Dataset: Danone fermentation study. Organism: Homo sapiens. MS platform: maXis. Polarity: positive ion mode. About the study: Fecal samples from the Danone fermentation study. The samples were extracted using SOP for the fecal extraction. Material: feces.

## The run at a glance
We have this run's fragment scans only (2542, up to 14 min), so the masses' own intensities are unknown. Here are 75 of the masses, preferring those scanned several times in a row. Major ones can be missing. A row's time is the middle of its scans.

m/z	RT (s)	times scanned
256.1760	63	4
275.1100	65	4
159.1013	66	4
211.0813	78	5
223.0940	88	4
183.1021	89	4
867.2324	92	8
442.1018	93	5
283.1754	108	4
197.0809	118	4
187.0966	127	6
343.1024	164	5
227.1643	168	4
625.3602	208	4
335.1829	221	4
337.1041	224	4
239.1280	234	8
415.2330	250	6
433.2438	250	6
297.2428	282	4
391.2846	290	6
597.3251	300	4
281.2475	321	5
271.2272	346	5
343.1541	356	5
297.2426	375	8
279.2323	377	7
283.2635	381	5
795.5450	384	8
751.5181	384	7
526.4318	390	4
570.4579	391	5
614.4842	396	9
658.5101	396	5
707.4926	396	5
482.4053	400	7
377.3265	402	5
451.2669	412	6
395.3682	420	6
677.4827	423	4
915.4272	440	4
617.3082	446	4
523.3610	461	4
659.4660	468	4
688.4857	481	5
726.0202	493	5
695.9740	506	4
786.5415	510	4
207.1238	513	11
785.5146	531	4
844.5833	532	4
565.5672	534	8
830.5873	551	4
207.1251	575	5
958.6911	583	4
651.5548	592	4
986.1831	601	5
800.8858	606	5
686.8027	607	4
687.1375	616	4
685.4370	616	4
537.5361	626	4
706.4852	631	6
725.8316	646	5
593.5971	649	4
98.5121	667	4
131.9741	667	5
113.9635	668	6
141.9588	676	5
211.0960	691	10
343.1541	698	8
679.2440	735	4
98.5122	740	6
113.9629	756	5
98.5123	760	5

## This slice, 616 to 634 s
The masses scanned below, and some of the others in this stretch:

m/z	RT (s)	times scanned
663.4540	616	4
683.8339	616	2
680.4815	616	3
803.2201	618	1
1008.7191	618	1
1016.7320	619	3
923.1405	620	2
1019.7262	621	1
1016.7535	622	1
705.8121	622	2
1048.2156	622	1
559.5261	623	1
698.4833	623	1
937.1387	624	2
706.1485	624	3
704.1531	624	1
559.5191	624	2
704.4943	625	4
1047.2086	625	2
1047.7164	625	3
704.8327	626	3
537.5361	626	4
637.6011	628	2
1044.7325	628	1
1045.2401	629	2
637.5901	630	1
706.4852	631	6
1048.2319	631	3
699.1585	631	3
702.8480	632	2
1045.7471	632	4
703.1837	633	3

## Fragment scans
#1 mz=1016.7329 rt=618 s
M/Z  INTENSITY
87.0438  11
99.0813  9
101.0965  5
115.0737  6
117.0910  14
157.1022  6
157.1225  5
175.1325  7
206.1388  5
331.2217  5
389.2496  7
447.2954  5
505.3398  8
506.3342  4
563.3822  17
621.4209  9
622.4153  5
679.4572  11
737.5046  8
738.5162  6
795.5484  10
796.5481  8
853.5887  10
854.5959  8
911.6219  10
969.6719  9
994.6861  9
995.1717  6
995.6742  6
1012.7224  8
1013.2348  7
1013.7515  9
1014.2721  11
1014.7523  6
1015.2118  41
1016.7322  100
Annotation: Fragments with one fitting formula: 157.1225 C9H17O2+, 117.0910 C6H13O2+, 101.0965 C6H13O+, 87.0438 C4H7O2+. No confident formula. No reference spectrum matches.

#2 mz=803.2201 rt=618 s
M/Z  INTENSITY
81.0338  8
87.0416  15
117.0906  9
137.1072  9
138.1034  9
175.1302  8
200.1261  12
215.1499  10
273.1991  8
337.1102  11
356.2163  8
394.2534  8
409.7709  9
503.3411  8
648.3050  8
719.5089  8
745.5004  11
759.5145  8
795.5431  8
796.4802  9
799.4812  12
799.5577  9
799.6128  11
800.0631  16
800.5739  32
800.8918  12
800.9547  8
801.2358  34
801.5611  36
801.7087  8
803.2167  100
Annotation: Fragments with one fitting formula: 137.1072 C8H13N2+, 81.0338 C5H5O+. No confident formula. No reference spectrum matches.

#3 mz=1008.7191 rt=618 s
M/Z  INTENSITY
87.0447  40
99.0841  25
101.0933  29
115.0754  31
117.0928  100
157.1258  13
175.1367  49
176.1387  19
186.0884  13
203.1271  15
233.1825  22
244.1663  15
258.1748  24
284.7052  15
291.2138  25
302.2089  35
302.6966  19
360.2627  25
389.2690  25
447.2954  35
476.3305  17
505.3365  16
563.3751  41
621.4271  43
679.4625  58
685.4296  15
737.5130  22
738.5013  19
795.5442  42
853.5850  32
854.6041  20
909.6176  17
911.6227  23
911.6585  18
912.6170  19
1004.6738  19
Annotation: Fragments with one fitting formula: 115.0754 C6H11O2+, 87.0447 C4H7O2+. No confident formula. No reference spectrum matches.

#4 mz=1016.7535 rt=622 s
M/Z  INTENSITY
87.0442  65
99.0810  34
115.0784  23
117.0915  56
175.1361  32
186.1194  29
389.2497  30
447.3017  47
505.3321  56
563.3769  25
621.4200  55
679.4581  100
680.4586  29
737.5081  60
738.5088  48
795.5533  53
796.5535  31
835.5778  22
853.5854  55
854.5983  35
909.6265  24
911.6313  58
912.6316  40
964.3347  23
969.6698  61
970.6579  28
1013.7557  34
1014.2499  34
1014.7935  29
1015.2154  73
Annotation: Fragments with one fitting formula: 117.0915 C6H13O2+, 99.0810 C6H11O+, 87.0442 C4H7O2+. No confident formula. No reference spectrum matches.

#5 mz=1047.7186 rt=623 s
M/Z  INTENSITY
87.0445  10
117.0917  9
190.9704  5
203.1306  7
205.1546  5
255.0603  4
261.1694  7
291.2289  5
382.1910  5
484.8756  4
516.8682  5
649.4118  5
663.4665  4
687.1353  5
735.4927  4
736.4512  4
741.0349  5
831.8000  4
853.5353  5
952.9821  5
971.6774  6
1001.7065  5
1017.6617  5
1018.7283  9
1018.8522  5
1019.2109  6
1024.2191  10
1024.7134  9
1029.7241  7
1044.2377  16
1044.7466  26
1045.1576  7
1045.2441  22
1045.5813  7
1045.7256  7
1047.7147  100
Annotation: Fragments with one fitting formula: 117.0917 C6H13O2+, 87.0445 C4H7O2+. No confident formula. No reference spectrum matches.

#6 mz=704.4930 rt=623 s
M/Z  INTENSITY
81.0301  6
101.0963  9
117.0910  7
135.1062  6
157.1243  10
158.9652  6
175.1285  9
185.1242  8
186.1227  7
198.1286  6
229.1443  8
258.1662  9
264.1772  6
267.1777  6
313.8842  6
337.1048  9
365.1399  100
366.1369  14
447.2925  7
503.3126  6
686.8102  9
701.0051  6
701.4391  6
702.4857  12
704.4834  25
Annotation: Fragments with one fitting formula: 117.0910 C6H13O2+, 101.0963 C6H13O+. No confident formula. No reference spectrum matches.

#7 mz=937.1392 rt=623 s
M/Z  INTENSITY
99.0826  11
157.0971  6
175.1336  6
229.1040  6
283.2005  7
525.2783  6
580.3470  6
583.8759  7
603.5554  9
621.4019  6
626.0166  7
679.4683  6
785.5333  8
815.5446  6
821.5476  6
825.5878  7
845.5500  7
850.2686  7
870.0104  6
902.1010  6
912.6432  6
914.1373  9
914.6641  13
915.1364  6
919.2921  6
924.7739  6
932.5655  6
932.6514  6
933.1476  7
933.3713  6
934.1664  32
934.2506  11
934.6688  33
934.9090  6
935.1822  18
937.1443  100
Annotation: Losses from the precursor: H2O + NH3 to 902.1010. Fragments with one fitting formula: 157.0971 C7H13N2O2+. No confident formula. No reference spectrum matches.

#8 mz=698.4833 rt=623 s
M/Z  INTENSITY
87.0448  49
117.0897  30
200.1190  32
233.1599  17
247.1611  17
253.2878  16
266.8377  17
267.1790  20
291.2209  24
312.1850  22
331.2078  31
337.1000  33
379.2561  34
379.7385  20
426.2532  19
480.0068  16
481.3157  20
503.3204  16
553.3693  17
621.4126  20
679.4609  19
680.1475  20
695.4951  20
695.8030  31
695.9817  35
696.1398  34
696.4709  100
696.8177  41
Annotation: Best ion formula, uncertain: C38H68NO10+.

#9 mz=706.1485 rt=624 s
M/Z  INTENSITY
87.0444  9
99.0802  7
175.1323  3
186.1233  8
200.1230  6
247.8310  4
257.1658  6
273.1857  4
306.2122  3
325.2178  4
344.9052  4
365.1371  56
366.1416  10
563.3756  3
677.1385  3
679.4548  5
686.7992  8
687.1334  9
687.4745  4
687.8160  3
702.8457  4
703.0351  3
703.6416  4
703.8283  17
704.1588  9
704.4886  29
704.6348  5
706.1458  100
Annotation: Fragments with one fitting formula: 99.0802 C6H11O+, 87.0444 C4H7O2+. No confident formula. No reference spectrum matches.

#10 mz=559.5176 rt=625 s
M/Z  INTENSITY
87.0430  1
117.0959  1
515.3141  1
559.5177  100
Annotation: Composition C34H68N2NaO2+; not identified further. Another ion of the same compound would help confirm this.

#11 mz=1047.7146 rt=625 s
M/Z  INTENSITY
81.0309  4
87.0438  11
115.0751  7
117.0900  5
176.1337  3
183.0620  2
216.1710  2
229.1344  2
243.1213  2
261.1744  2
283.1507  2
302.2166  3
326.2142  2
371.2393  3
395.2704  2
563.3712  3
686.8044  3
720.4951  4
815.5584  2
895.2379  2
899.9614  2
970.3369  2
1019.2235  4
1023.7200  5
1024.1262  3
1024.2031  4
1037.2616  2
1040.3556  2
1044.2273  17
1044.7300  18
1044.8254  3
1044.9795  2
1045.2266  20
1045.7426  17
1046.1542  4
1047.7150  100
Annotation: Fragments with one fitting formula: 115.0751 C6H11O2+, 87.0438 C4H7O2+. No confident formula. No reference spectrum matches.

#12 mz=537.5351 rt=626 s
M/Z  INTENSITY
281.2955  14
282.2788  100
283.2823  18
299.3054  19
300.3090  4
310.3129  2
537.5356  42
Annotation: Tentatively N-[2-(hexadecanoylamino)ethyl]hexadecanamide, CCCCCCCCCCCCCCCC(=O)NCCNC(=O)CCCCCCCCCCCCCCC or a related isomer (C34H68N2O2, [M+H]+). (p = 0.68). Class: Fatty Acyls.
Fragment ions: 537.5356 = C34H69N2O2+ precursor; 299.3054 = C18H39N2O+; 282.2788 = C18H36NO+; 281.2955 = C18H37N2+

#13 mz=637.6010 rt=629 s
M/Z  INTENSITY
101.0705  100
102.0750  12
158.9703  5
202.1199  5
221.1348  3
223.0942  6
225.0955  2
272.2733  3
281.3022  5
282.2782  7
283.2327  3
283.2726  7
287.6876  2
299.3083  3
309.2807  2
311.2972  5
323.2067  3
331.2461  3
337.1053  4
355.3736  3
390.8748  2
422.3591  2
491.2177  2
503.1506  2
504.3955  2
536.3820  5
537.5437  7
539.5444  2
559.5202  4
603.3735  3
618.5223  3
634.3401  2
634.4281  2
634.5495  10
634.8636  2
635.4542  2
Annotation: Likely inorganic or metal-containing ion. This scan alone may not settle the call. (p = 0.78)

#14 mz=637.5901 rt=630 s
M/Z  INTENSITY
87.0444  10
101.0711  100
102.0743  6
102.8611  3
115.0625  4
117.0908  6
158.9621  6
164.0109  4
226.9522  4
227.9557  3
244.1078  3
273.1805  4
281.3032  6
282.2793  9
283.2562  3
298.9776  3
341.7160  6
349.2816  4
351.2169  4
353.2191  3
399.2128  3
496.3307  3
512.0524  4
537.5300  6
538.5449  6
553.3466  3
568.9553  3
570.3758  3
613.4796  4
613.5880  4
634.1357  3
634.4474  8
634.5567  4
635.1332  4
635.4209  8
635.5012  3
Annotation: Fragments with one fitting formula: 117.0908 C6H13O2+, 101.0711 C4H9N2O+, 87.0444 C4H7O2+. Ranked ion formulas (unconfirmed): C39H77N2O4+ 0.12. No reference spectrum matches.

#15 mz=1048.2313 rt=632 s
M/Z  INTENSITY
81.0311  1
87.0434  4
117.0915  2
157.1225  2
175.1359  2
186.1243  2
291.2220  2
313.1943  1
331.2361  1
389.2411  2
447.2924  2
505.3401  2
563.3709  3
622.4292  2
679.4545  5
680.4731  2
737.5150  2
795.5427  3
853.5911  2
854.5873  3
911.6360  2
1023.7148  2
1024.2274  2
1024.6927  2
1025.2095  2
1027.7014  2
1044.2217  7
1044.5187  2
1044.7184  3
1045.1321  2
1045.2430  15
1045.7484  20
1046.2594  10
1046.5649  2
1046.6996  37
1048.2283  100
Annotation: Fragments with one fitting formula: 157.1225 C9H17O2+, 117.0915 C6H13O2+, 87.0434 C4H7O2+. No confident formula. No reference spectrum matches.

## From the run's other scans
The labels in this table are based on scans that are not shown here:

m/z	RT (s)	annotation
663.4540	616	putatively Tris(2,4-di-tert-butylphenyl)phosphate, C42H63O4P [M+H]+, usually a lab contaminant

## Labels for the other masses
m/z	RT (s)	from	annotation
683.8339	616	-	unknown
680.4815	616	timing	probably [M+NH4]+ of the molecule that gives 663.4540 (putatively Tris(2,4-di-tert-butylphenyl)phosphate), usually a lab contaminant
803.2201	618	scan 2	unknown
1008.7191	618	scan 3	unknown
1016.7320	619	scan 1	unknown
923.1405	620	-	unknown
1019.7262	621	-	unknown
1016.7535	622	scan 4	unknown
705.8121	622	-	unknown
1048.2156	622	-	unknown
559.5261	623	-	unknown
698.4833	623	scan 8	tentatively C38H68NO10+
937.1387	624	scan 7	unknown
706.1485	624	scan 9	unknown
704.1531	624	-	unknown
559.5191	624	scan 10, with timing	probably [M+Na]+ of the molecule that gives 537.5361 (tentatively N-[2-(hexadecanoylamino)ethyl]hexadecanamide or an isomer), usually a lab contaminant
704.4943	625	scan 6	unknown
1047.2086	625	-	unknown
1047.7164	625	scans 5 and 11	unknown
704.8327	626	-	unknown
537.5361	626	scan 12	tentatively N-[2-(hexadecanoylamino)ethyl]hexadecanamide or an isomer, C34H68N2O2 [M+H]+, usually a lab contaminant
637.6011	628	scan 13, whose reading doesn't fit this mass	unknown
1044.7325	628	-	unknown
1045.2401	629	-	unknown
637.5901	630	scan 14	unknown
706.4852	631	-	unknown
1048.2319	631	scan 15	unknown
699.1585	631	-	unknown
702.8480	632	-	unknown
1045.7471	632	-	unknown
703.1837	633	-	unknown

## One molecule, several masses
- At 616 s, 2 masses probably come from one molecule, putatively Tris(2,4-di-tert-butylphenyl)phosphate (C42H63O4P), usually a lab contaminant: 663.4540 [M+H]+ and 680.4815 [M+NH4]+.
- At 626 s, 2 masses probably come from one molecule, tentatively N-[2-(hexadecanoylamino)ethyl]hexadecanamide or an isomer (C34H68N2O2), usually a lab contaminant: 537.5361 [M+H]+ and 559.5191 [M+Na]+.